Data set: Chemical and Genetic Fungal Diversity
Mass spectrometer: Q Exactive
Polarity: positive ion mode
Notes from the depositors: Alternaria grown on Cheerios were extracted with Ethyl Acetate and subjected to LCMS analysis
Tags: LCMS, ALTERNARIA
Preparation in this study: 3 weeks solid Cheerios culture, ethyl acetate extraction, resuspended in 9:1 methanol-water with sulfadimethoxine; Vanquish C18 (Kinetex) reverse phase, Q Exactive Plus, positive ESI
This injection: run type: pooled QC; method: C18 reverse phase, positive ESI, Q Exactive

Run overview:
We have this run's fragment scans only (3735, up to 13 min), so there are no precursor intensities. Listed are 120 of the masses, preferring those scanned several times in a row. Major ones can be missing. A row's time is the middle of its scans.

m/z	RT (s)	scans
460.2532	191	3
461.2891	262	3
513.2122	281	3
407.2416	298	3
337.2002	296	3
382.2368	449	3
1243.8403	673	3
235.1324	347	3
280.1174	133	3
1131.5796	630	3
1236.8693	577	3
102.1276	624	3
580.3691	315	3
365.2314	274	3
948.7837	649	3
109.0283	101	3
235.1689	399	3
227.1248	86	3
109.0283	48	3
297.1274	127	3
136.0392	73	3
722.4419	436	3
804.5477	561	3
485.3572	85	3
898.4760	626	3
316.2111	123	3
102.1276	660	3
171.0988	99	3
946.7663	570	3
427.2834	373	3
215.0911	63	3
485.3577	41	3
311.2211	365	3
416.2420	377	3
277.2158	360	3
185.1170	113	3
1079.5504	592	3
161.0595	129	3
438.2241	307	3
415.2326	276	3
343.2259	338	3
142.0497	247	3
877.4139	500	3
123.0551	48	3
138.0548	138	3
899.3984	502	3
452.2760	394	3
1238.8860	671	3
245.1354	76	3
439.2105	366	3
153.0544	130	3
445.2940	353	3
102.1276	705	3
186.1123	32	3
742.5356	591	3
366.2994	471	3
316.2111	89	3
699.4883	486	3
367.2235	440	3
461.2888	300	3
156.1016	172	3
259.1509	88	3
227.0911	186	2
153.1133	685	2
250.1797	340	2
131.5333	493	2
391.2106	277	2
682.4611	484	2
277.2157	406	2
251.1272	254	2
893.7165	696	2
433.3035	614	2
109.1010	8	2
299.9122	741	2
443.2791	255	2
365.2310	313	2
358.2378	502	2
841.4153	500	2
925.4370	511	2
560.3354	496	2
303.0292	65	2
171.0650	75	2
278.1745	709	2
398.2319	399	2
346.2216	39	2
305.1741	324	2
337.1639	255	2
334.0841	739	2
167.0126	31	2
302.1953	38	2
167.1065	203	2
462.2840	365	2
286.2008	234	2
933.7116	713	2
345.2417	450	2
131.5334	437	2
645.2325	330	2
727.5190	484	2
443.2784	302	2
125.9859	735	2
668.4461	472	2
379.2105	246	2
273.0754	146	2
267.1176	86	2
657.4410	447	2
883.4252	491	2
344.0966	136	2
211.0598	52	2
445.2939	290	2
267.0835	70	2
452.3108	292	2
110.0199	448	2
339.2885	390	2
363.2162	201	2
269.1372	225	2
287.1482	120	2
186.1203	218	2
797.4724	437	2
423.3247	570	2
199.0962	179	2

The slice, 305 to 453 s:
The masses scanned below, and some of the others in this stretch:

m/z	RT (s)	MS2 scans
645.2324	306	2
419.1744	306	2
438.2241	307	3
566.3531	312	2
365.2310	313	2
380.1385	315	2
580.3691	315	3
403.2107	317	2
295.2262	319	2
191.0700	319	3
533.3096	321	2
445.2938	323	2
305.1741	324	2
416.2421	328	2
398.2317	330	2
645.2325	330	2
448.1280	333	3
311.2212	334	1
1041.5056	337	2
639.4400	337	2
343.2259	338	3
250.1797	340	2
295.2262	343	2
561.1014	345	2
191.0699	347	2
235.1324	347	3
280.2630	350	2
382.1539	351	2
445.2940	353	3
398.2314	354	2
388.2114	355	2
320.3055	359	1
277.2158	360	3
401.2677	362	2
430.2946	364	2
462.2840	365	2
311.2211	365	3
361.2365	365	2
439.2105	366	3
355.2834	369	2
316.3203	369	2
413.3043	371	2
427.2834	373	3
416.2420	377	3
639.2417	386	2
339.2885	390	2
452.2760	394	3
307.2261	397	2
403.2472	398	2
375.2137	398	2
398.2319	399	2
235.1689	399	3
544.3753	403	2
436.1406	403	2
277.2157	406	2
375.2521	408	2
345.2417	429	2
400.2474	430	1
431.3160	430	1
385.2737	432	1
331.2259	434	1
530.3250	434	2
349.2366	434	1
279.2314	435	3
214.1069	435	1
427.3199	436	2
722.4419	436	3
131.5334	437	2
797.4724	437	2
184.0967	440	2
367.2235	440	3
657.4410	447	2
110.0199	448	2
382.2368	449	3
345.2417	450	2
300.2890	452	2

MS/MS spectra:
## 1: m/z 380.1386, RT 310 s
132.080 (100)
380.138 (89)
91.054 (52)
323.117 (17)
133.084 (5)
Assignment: [M+H]+ of C24H17N3O2, probably Benzomalvin B, CN1C(=O)c2ccccc2-n2c(nc3ccccc3c2=O)C1=Cc1ccccc1.
Assigned peaks:
- m/z 91.054 C7H7+ benzyl/tropylium
- m/z 132.080 C9H10N+
- m/z 323.117 C22H15N2O+ (loss of C2H3NO)
- m/z 380.138 C24H18N3O2+ (precursor)
Structure candidates for C24H17N3O2 [M+H]+, most likely first:
- Benzomalvin B, CN1C(=O)c2ccccc2-n2c(nc3ccccc3c2=O)C1=Cc1ccccc1, p=73%
- other, p=27%

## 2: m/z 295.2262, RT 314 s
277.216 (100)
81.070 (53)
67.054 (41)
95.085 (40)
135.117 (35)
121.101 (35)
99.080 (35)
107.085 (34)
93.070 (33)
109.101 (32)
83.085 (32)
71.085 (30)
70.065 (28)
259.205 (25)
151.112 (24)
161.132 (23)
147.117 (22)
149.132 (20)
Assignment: Precursor loses H2O to 277.216, 2 H2O to 259.205. Fragments with one fitting formula: 161.132 C12H17+, 151.112 C10H15O+, 149.132 C11H17+, 147.117 C11H15+, 135.117 C10H15+, 121.101 C9H13+, 109.101 C8H13+, 107.085 C8H11+, 99.080 C6H11O+, 95.085 C7H11+, 93.070 C7H9+, 83.085 C6H11+, 81.070 C6H9+, 71.085 C5H11+, 70.065 C4H8N+, 67.054 C5H7+. Often a marker: 70.065 (proline immonium); isomers are possible.

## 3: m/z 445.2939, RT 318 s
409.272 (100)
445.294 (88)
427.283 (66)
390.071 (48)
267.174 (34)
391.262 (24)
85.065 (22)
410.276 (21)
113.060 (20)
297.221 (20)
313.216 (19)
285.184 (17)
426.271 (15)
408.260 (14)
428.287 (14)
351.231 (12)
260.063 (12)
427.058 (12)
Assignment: C27H41O5+; most likely C27H40O5 as [M+H]+. No structure assigned.
Assigned peaks:
- m/z 85.065 C5H9O+
- m/z 113.060 C6H9O2+
- m/z 267.174 C19H23O+
- m/z 285.184 C19H25O2+
- m/z 297.221 C21H29O+
- m/z 313.216 C21H29O2+
- m/z 351.231 C24H31O2+
- m/z 391.262 C27H35O2+ (loss of 3 H2O)
- m/z 409.272 C27H37O3+ (loss of 2 H2O)
- m/z 427.283 C27H39O4+ (loss of H2O)
- m/z 445.294 C27H41O5+ (precursor)

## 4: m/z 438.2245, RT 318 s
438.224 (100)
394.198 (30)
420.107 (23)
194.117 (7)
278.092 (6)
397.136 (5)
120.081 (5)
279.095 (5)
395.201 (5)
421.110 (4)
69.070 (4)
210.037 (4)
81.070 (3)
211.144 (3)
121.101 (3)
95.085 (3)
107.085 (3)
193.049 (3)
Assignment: C24H33NNaO5+; most likely C24H33NO5 as [M+Na]+. No structure assigned. A better scan would help confirm this.
Assigned peaks:
- m/z 69.070 C5H9+
- m/z 81.070 C6H9+
- m/z 95.085 C7H11+
- m/z 107.085 C8H11+
- m/z 120.081 C8H10N+
- m/z 121.101 C9H13+
- m/z 193.049 C10H9O4+
- m/z 194.117 C11H16NO2+
- m/z 210.037 C7H9NNaO5+
- m/z 394.198 C22H29NNaO4+ (loss of C2H4O)
- m/z 438.224 C24H33NNaO5+ (precursor)

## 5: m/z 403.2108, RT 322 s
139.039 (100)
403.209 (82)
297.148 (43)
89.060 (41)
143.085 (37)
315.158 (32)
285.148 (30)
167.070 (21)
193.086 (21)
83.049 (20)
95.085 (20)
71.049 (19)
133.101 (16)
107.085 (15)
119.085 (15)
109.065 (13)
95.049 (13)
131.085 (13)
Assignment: [M+H]+ of C23H30O6; probably Citreoviridin, COc1cc(=O)oc(C=CC=CC=CC(C)=CC2(C)OC(C)C(C)(O)C2O)c1C or a near isomer.
Assigned peaks:
- m/z 71.049 C4H7O+
- m/z 83.049 C5H7O+
- m/z 95.049 C6H7O+
- m/z 95.085 C7H11+
- m/z 107.085 C8H11+
- m/z 109.065 C7H9O+
- m/z 119.085 C9H11+
- m/z 131.085 C10H11+
- m/z 133.101 C10H13+
- m/z 139.039 C7H7O3+
- m/z 143.085 C11H11+
- m/z 167.070 C9H11O3+
- m/z 193.086 C11H13O3+
- m/z 285.148 C18H21O3+
- m/z 297.148 C19H21O3+
- m/z 315.158 C19H23O4+ (loss of C4H8O2)
- m/z 403.209 C23H31O6+ (precursor)
Structure candidates for C23H30O6 [M+H]+, most likely first:
- Citreoviridin, COc1cc(=O)oc(C=CC=CC=CC(C)=CC2(C)OC(C)C(C)(O)C2O)c1C, p=49%
- Citreoviridin 1b, COc1cc(C=CC=CC=CC(C)=CC2(C)OC(C)C(C)(O)C2O)oc(=O)c1C, p=24%
- other, p=27%

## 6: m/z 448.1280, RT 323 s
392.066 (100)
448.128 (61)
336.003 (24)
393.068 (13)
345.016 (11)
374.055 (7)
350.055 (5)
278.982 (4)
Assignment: Likely metal adduct ion.

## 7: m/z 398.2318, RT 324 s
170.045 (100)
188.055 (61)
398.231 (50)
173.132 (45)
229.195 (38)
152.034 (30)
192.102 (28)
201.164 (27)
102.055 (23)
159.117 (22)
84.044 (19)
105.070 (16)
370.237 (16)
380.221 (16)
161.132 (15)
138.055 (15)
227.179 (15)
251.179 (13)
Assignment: C24H32NO4+; most likely C24H31NO4 as [M+H]+. No structure assigned.
Assigned peaks:
- m/z 84.044 C4H6NO+
- m/z 102.055 C4H8NO2+
- m/z 105.070 C8H9+
- m/z 138.055 C7H8NO2+
- m/z 152.034 C7H6NO3+
- m/z 159.117 C12H15+
- m/z 161.132 C12H17+
- m/z 170.045 C7H8NO4+
- m/z 173.132 C13H17+
- m/z 192.102 C11H14NO2+
- m/z 201.164 C15H21+
- m/z 227.179 C17H23+
- m/z 229.195 C17H25+
- m/z 251.179 C19H23+
- m/z 370.237 C23H32NO3+ (loss of CO)
- m/z 380.221 C24H30NO3+ (loss of H2O)
- m/z 398.231 C24H32NO4+ (precursor)
Structure candidates for C24H31NO4 [M+H]+, most likely first:
- CC=CC=CC1C=CC2CC(C)C=CC2C1(C)C(O)=C1C(=O)NC(C(C)O)C1=O (in silico), p=5%
- Altercrasin E, CC=CC1C=C2C=CC3CC(C)CCC3C2(C)C(=O)C12C(=O)NC(C(C)O)C2=O, p=5%
- other, p=90%

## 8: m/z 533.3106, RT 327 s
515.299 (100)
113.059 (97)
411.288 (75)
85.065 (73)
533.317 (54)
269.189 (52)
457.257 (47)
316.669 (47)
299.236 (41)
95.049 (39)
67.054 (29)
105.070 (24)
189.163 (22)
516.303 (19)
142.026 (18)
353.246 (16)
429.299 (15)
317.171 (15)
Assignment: Precursor loses H2O to 515.299, C6H12O6 to 353.246. Ranked ion formulas (unconfirmed): C30H45O8+ 0.84; C31H41N4O4+ 0.10. Assuming C30H45O8+: fragments: 515.299 C30H43O7+, 457.257 C27H37O6+, 429.299 C27H41O4+, 411.288 C27H39O3+, 353.246 C24H33O2+, 299.236 C21H31O+, 269.189 C19H25O+, 189.163 C14H21+, 113.059 C6H9O2+, 105.070 C8H9+, 95.049 C6H7O+, 85.065 C5H9O+, 67.054 C5H7+.

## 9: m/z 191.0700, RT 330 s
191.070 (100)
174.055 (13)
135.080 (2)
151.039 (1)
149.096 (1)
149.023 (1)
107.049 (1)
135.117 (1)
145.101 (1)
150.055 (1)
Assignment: Reads as calcium adduct ion (CaC5H15N2O3+).

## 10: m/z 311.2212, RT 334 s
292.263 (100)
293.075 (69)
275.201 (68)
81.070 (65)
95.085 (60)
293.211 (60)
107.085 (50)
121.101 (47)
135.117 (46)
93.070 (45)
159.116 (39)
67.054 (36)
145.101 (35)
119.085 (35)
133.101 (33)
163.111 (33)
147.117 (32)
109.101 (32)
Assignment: Composition C18H31O4+; not identified further.
Assigned peaks:
- m/z 67.054 C5H7+
- m/z 81.070 C6H9+
- m/z 93.070 C7H9+
- m/z 95.085 C7H11+
- m/z 107.085 C8H11+
- m/z 109.101 C8H13+
- m/z 119.085 C9H11+
- m/z 121.101 C9H13+
- m/z 133.101 C10H13+
- m/z 135.117 C10H15+
- m/z 145.101 C11H13+
- m/z 147.117 C11H15+
- m/z 159.116 C12H15+
- m/z 163.111 C11H15O+
- m/z 275.201 C18H27O2+ (loss of 2 H2O)
- m/z 293.211 C18H29O3+ (loss of H2O)

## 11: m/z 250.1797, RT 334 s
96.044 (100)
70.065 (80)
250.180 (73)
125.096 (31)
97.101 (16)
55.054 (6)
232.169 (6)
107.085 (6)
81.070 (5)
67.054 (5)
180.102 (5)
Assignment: [M+H]+ of C15H23NO2; best candidate, uncertain: 1-(2,3-dihydro-1H-pyrrol-1-yl)-2-methyldec-8-ene-1,3-dione, CC=CCCCCC(=O)C(C)C(=O)N1C=CCC1. Class: Organooxygen compounds.
Assigned peaks:
- m/z 55.054 C4H7+
- m/z 67.054 C5H7+
- m/z 70.065 C4H8N+
- m/z 81.070 C6H9+
- m/z 96.044 C5H6NO+
- m/z 97.101 C7H13+
- m/z 107.085 C8H11+
- m/z 125.096 C8H13O+
- m/z 180.102 C10H14NO2+ (loss of C5H10)
- m/z 232.169 C15H22NO+ (loss of H2O)
- m/z 250.180 C15H24NO2+ (precursor)
Structure candidates for C15H23NO2 [M+H]+, most likely first:
- 1-(2,3-dihydro-1H-pyrrol-1-yl)-2-methyldec-8-ene-1,3-dione, CC=CCCCCC(=O)C(C)C(=O)N1C=CCC1, p=51%
- other, p=49%

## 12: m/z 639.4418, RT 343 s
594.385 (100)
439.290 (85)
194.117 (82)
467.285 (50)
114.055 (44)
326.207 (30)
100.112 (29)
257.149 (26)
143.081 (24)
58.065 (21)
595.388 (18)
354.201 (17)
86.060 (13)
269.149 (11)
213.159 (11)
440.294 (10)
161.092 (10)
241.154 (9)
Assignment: [M+NH4]+ of C32H55N5O7; a weak lead is Homodestcardin, CCC(C)C1NC(=O)C2C(C)CCN2C(=O)C(CC(C)C)OC(=O)CCNC(=O)C(C)N(C)C(=O)C(C(C)CC)N(C)C1=O or something close to it.
Assigned peaks:
- m/z 58.065 C3H8N+
- m/z 86.060 C4H8NO+
- m/z 100.112 C6H14N+
- m/z 114.055 C5H8NO2+
- m/z 143.081 C6H11N2O2+
- m/z 161.092 C6H13N2O3+
- m/z 194.117 C11H16NO2+
- m/z 213.159 C11H21N2O2+
- m/z 241.154 C12H21N2O3+
- m/z 257.149 C12H21N2O4+
- m/z 269.149 C13H21N2O4+
- m/z 326.207 C16H28N3O4+
- m/z 354.201 C17H28N3O5+
- m/z 439.290 C22H39N4O5+
- m/z 467.285 C23H39N4O6+
- m/z 594.385 C30H52N5O7+ (loss of C2H7N)

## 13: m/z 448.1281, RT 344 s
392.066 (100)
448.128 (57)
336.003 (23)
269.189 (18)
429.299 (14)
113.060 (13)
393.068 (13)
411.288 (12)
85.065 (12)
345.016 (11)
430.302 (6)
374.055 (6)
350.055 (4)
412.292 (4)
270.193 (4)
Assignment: Likely metal adduct ion.

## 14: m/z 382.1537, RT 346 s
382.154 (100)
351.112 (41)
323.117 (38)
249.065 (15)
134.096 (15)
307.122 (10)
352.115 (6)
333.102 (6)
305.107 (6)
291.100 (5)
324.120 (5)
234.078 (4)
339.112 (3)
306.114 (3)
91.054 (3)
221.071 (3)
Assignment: [M+H]+ of C24H19N3O2, probably Benzomalvin-A, CN1C(=O)c2ccccc2-n2c(nc3ccccc3c2=O)C1Cc1ccccc1.
Assigned peaks:
- m/z 91.054 C7H7+ benzyl/tropylium
- m/z 134.096 C9H12N+
- m/z 221.071 C14H9N2O+
- m/z 234.078 C15H10N2O+•
- m/z 249.065 C15H9N2O2+
- m/z 291.100 C17H13N3O2+•
- m/z 305.107 C22H13N2+ (loss of C2H7NO2)
- m/z 307.122 C22H15N2+ (loss of C2H5NO2)
- m/z 323.117 C22H15N2O+ (loss of C2H5NO)
- m/z 333.102 C23H13N2O+
- m/z 339.112 C22H15N2O2+ (loss of C2H5N)
- m/z 351.112 C23H15N2O2+ (loss of CH5N)
- m/z 382.154 C24H20N3O2+ (precursor)
Structure candidates for C24H19N3O2 [M+H]+, most likely first:
- Benzomalvin-A, CN1C(=O)c2ccccc2-n2c(nc3ccccc3c2=O)C1Cc1ccccc1, p=87%
- other, p=13%

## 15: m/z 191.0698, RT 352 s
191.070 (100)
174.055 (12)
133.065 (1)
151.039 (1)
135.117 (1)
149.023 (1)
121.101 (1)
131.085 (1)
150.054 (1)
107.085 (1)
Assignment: Composition C11H11O3+; not identified further. May be an in-source fragment.

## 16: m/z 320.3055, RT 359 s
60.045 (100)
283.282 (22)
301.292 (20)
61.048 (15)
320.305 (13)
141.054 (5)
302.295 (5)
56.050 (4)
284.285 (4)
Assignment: Fragments with one fitting formula: 60.045 C2H6NO+.

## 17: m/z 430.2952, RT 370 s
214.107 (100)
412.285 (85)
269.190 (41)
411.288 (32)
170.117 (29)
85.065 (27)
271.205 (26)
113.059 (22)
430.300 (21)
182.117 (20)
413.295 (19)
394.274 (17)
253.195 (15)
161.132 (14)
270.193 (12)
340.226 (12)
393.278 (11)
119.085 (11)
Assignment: Level 3: C26H39NO4 | [M+H]+ | CCC(C)c1c(O)c(C(=O)C2C3C(C)CC(C)CC3C=CC2C2(C)OC2C)c(O)n1C or isomer.
Assigned peaks:
- m/z 119.085 C9H11+
- m/z 161.132 C12H17+
- m/z 170.117 C9H16NO2+
- m/z 182.117 C10H16NO2+
- m/z 214.107 C10H16NO4+
- m/z 340.226 C22H30NO2+ (loss of C4H10O2)
- m/z 394.274 C26H36NO2+ (loss of 2 H2O)
- m/z 412.285 C26H38NO3+ (loss of H2O)

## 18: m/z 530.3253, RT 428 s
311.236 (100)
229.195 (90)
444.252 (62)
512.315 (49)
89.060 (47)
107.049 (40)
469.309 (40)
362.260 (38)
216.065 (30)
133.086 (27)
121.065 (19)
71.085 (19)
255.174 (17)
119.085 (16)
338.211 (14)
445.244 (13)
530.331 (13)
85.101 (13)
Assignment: C34H44NO4+; most likely C34H43NO4 as [M+H]+. No structure assigned.
Assigned peaks:
- m/z 71.085 C5H11+
- m/z 85.101 C6H13+
- m/z 107.049 C7H7O+
- m/z 119.085 C9H11+
- m/z 121.065 C8H9O+
- m/z 216.065 C12H10NO3+
- m/z 229.195 C17H25+
- m/z 255.174 C18H23O+
- m/z 311.236 C22H31O+
- m/z 338.211 C22H28NO2+
- m/z 362.260 C26H34O+•
- m/z 444.252 C29H34NO3+ (loss of C5H10O)
- m/z 469.309 C33H41O2+ (loss of CH3NO2)
- m/z 512.315 C34H42NO3+ (loss of H2O)
- m/z 530.331 C34H44NO4+ (precursor)

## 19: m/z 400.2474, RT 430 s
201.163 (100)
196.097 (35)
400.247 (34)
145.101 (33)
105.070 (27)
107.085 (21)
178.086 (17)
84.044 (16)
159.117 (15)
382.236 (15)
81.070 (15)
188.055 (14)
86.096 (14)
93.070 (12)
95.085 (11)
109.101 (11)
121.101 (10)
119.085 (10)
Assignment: Level 3: C24H33NO4 | [M+H]+ | Altersetin or isomer | CC=CC=CC1C=CC2CC(C)CCC2C1(C)C(O)=C1C(=O)C(C(C)O)N=C1O The spectrum does not separate it from CC=CC=CC1C=CC2CC(C)CCC2C1(C)C(=O)c1c(O)[nH]c(C(C)O)c1O.
Assigned peaks:
- m/z 81.070 C6H9+
- m/z 84.044 C4H6NO+
- m/z 93.070 C7H9+
- m/z 95.085 C7H11+
- m/z 105.070 C8H9+
- m/z 107.085 C8H11+
- m/z 109.101 C8H13+
- m/z 119.085 C9H11+
- m/z 121.101 C9H13+
- m/z 145.101 C11H13+
- m/z 159.117 C12H15+
- m/z 178.086 C10H12NO2+
- m/z 196.097 C10H14NO3+
- m/z 201.163 C15H21+
- m/z 382.236 C24H32NO3+ (loss of H2O)
- m/z 400.247 C24H34NO4+ (precursor)

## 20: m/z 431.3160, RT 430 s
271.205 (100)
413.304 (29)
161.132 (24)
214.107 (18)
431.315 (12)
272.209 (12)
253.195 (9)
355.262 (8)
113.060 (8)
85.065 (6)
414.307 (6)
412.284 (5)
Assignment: C27H43O4+; most likely C27H42O4 as [M+H]+. No structure assigned. Class: Steroids and steroid derivatives.
Assigned peaks:
- m/z 85.065 C5H9O+
- m/z 113.060 C6H9O2+
- m/z 161.132 C12H17+
- m/z 253.195 C19H25+
- m/z 271.205 C19H27O+
- m/z 355.262 C24H35O2+ (loss of C3H8O2)
- m/z 413.304 C27H41O3+ (loss of H2O)
- m/z 431.315 C27H43O4+ (precursor)

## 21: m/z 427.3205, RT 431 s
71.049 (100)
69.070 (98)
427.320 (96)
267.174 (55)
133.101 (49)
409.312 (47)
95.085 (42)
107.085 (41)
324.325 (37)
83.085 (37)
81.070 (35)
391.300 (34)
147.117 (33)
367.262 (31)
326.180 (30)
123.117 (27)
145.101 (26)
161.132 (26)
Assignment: Composition C28H43O3+; not identified further. Class: Steroids and steroid derivatives.
Assigned peaks:
- m/z 69.070 C5H9+
- m/z 71.049 C4H7O+
- m/z 81.070 C6H9+
- m/z 83.085 C6H11+
- m/z 95.085 C7H11+
- m/z 107.085 C8H11+
- m/z 123.117 C9H15+
- m/z 133.101 C10H13+
- m/z 145.101 C11H13+
- m/z 147.117 C11H15+
- m/z 161.132 C12H17+
- m/z 267.174 C19H23O+
- m/z 367.262 C25H35O2+ (loss of C3H8O)
- m/z 391.300 C28H39O+ (loss of 2 H2O)
- m/z 427.320 C28H43O3+ (precursor)

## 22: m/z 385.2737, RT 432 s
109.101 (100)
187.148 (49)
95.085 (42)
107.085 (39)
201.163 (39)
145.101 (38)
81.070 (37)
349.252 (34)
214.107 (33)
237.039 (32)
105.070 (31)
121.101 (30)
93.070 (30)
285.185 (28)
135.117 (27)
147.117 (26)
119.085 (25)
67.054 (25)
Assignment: Composition C25H37O3+; not identified further. Class: Prenol lipids.
Assigned peaks:
- m/z 67.054 C5H7+
- m/z 81.070 C6H9+
- m/z 93.070 C7H9+
- m/z 95.085 C7H11+
- m/z 105.070 C8H9+
- m/z 107.085 C8H11+
- m/z 109.101 C8H13+
- m/z 119.085 C9H11+
- m/z 121.101 C9H13+
- m/z 135.117 C10H15+
- m/z 145.101 C11H13+
- m/z 147.117 C11H15+
- m/z 187.148 C14H19+
- m/z 201.163 C15H21+
- m/z 285.185 C19H25O2+
- m/z 349.252 C25H33O+ (loss of 2 H2O)

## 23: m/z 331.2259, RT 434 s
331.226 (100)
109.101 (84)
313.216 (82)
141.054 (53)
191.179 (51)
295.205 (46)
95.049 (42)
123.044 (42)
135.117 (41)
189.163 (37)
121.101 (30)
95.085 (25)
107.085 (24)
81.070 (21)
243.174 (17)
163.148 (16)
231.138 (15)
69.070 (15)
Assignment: Composition C21H31O3+; not identified further.
Assigned peaks:
- m/z 69.070 C5H9+
- m/z 81.070 C6H9+
- m/z 95.049 C6H7O+
- m/z 95.085 C7H11+
- m/z 107.085 C8H11+
- m/z 109.101 C8H13+
- m/z 121.101 C9H13+
- m/z 123.044 C7H7O2+
- m/z 135.117 C10H15+
- m/z 141.054 C7H9O3+
- m/z 163.148 C12H19+
- m/z 189.163 C14H21+
- m/z 191.179 C14H23+
- m/z 231.138 C15H19O2+
- m/z 243.174 C17H23O+ (loss of C4H8O2)
- m/z 295.205 C21H27O+ (loss of 2 H2O)
- m/z 313.216 C21H29O2+ (loss of H2O)
- m/z 331.226 C21H31O3+ (precursor)

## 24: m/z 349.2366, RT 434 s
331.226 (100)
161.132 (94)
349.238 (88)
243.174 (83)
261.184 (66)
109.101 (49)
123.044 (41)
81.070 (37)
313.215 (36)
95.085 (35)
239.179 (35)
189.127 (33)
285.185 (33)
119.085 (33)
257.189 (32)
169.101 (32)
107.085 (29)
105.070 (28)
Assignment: Composition C21H33O4+; not identified further.
Assigned peaks:
- m/z 81.070 C6H9+
- m/z 95.085 C7H11+
- m/z 105.070 C8H9+
- m/z 107.085 C8H11+
- m/z 109.101 C8H13+
- m/z 119.085 C9H11+
- m/z 123.044 C7H7O2+
- m/z 161.132 C12H17+
- m/z 169.101 C13H13+
- m/z 189.127 C13H17O+
- m/z 239.179 C18H23+
- m/z 243.174 C17H23O+
- m/z 257.189 C18H25O+ (loss of C3H8O3)
- m/z 261.184 C17H25O2+ (loss of C4H8O2)
- m/z 285.185 C19H25O2+
- m/z 313.215 C21H29O2+ (loss of 2 H2O)
- m/z 331.226 C21H31O3+ (loss of H2O)
- m/z 349.238 C21H33O4+ (precursor)

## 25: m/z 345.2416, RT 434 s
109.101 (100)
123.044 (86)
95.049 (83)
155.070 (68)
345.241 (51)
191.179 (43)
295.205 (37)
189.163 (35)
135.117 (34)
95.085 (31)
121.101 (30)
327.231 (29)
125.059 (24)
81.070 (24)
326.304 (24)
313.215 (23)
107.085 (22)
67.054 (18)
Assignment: Composition C22H33O3+; not identified further.
Assigned peaks:
- m/z 67.054 C5H7+
- m/z 81.070 C6H9+
- m/z 95.049 C6H7O+
- m/z 95.085 C7H11+
- m/z 107.085 C8H11+
- m/z 109.101 C8H13+
- m/z 121.101 C9H13+
- m/z 123.044 C7H7O2+
- m/z 125.059 C7H9O2+
- m/z 135.117 C10H15+
- m/z 155.070 C8H11O3+
- m/z 189.163 C14H21+
- m/z 191.179 C14H23+
- m/z 295.205 C21H27O+
- m/z 313.215 C21H29O2+ (loss of CH4O)
- m/z 327.231 C22H31O2+ (loss of H2O)
- m/z 345.241 C22H33O3+ (precursor)

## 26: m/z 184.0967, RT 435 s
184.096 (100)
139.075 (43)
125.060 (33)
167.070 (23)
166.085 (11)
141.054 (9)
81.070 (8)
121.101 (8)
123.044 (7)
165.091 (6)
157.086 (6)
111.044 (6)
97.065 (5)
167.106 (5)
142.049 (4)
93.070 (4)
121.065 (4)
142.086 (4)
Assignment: C9H14NO3+; most likely C9H13NO3 as [M+H]+. No structure assigned.
Assigned peaks:
- m/z 81.070 C6H9+
- m/z 93.070 C7H9+ (loss of C2H5NO3)
- m/z 97.065 C6H9O+ (loss of C3H5NO2)
- m/z 111.044 C6H7O2+ (loss of C3H7NO)
- m/z 121.065 C8H9O+ (loss of CH5NO2)
- m/z 123.044 C7H7O2+ (loss of C2H7NO)
- m/z 125.060 C7H9O2+ (loss of C2H5NO)
- m/z 139.075 C8H11O2+ (loss of CH3NO)
- m/z 141.054 C7H9O3+ (loss of C2H5N)
- m/z 142.049 C6H8NO3+ (loss of C3H6)
- m/z 142.086 C7H12NO2+ (loss of C2H2O)
- m/z 157.086 C8H13O3+ (loss of HCN)
- m/z 166.085 C9H12NO2+ (loss of H2O)
- m/z 167.070 C9H11O3+ (loss of NH3)
- m/z 184.096 C9H14NO3+ (precursor)
Structure candidates for C9H13NO3 [M+H]+, most likely first:
- 3-Aipta, CC(=O)C1=C(O)C(C(C)C)NC1=O, p=20%
- other, p=80%

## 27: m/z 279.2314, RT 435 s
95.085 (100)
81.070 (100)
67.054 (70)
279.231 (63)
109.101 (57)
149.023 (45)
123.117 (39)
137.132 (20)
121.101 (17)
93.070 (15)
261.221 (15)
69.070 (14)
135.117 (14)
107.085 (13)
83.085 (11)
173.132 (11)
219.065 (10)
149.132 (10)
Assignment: Composition C18H31O2+; not identified further.
Assigned peaks:
- m/z 67.054 C5H7+
- m/z 69.070 C5H9+
- m/z 81.070 C6H9+
- m/z 83.085 C6H11+
- m/z 93.070 C7H9+
- m/z 95.085 C7H11+
- m/z 107.085 C8H11+
- m/z 109.101 C8H13+
- m/z 121.101 C9H13+
- m/z 123.117 C9H15+
- m/z 135.117 C10H15+
- m/z 137.132 C10H17+
- m/z 149.132 C11H17+
- m/z 261.221 C18H29O+ (loss of H2O)
- m/z 279.231 C18H31O2+ (precursor)

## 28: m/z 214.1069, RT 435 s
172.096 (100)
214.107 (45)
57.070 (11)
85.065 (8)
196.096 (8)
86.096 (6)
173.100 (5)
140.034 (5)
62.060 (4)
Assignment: Composition C10H16NO4+; not identified further.
Assigned peaks:
- m/z 57.070 C4H9+
- m/z 62.060 C2H8NO+
- m/z 85.065 C5H9O+
- m/z 86.096 C5H12N+
- m/z 140.034 C6H6NO3+ (loss of C4H10O)
- m/z 172.096 C8H14NO3+ (loss of C2H2O)
- m/z 196.096 C10H14NO3+ (loss of H2O)
- m/z 214.107 C10H16NO4+ (precursor)

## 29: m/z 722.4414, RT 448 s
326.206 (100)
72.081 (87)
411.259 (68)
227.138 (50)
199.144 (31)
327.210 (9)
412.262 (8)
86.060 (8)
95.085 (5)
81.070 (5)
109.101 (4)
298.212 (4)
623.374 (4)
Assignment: Tentative composition C35H60N7O9+.
Assigned peaks:
- m/z 72.081 C4H10N+
- m/z 81.070 C6H9+
- m/z 86.060 C4H8NO+
- m/z 95.085 C7H11+
- m/z 109.101 C8H13+
- m/z 199.144 C10H19N2O2+
- m/z 227.138 C11H19N2O3+
- m/z 298.212 C15H28N3O3+
- m/z 326.206 C16H28N3O4+
- m/z 623.374 C30H51N6O8+ (loss of C5H9NO)

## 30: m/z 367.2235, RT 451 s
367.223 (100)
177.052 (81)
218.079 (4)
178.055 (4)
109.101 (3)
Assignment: Tentative composition C22H32NaO3+.
Assigned peaks:
- m/z 109.101 C8H13+
- m/z 177.052 C8H10NaO3+
- m/z 367.223 C22H32NaO3+ (precursor)
Structure candidates for C22H32O3 [M+Na]+, most likely first:
- Tricycloalternarene 4a, COC1CCC(=O)C2=C1OC1(C)CC=C(C(C)CCC=C(C)C)C1C2, p=19%
- Tricycloalternarene 4b, COC1CCC2=C(CC3C(C(C)CCC=C(C)C)=CCC3(C)O2)C1=O, p=16%
- other, p=65%

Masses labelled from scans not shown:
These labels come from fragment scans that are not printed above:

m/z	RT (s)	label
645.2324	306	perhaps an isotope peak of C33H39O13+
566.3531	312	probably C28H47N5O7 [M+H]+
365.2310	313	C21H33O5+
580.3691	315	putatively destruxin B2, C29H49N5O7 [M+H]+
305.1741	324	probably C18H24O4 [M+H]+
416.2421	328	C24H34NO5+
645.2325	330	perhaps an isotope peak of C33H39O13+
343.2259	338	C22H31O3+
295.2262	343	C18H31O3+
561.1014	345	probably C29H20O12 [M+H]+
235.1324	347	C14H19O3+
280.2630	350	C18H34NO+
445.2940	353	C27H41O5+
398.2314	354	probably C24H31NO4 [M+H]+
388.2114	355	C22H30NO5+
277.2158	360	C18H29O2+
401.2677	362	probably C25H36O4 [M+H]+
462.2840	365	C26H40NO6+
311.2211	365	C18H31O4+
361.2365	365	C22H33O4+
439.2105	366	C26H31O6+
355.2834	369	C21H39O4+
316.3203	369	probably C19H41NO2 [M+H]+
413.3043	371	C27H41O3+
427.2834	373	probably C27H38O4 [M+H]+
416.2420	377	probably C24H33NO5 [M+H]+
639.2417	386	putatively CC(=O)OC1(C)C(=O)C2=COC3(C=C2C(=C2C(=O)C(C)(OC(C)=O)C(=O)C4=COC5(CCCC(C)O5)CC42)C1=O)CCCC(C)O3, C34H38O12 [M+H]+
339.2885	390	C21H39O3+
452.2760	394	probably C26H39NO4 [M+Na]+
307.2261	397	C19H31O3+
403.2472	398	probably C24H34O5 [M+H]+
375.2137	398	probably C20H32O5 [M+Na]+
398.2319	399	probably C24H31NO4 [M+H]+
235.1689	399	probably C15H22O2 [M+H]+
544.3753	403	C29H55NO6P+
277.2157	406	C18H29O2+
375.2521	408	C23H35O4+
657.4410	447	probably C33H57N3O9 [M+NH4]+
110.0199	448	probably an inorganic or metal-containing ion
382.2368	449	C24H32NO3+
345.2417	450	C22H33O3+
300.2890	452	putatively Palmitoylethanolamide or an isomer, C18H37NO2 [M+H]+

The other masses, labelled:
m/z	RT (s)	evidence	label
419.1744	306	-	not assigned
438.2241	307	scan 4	probably C24H33NO5 [M+Na]+
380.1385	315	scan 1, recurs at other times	likely Benzomalvin B, C24H17N3O2 [M+H]+ (perhaps background, or a peak's tail)
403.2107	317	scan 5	likely Citreoviridin or an isomer, C23H30O6 [M+H]+
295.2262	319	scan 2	not assigned
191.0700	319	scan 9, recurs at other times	probably a calcium adduct ion (perhaps background, or a peak's tail)
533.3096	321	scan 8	not assigned
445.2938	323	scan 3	probably C27H40O5 [M+H]+
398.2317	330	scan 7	probably C24H31NO4 [M+H]+
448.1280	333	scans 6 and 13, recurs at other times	probably a metal adduct ion (perhaps background, or a peak's tail)
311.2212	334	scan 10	C18H31O4+
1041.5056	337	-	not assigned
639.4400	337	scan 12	tentatively Homodestcardin or an isomer, C32H55N5O7 [M+NH4]+
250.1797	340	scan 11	tentatively 1-(2,3-dihydro-1H-pyrrol-1-yl)-2-methyldec-8-ene-1,3-dione, C15H23NO2 [M+H]+
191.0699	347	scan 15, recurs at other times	probably C11H11O3+ (perhaps background, or a peak's tail)
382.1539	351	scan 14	likely Benzomalvin-A, C24H19N3O2 [M+H]+
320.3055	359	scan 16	not assigned
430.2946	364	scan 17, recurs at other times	tentatively CCC(C)c1c(O)c(C(=O)C2C3C(C)CC(C)CC3C=CC2C2(C)OC2C)c(O)n1C or an isomer, C26H39NO4 [M+H]+ (perhaps background, or a peak's tail)
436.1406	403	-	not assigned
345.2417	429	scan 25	C22H33O3+
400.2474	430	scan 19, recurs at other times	tentatively Altersetin or an isomer, C24H33NO4 [M+H]+ (perhaps background, or a peak's tail)
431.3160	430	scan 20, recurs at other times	probably C27H42O4 [M+H]+ (perhaps background, or a peak's tail)
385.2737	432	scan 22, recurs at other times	C25H37O3+ (perhaps background, or a peak's tail)
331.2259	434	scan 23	C21H31O3+
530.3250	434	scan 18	probably C34H43NO4 [M+H]+
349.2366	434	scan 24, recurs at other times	C21H33O4+ (perhaps background, or a peak's tail)
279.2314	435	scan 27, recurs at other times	C18H31O2+ (perhaps background, or a peak's tail)
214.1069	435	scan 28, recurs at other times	C10H16NO4+ (perhaps background, or a peak's tail)
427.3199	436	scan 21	C28H43O3+
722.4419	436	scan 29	tentatively C35H60N7O9+
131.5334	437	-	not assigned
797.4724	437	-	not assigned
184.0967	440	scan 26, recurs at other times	probably C9H13NO3 [M+H]+ (perhaps background, or a peak's tail)
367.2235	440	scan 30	tentatively C22H32NaO3+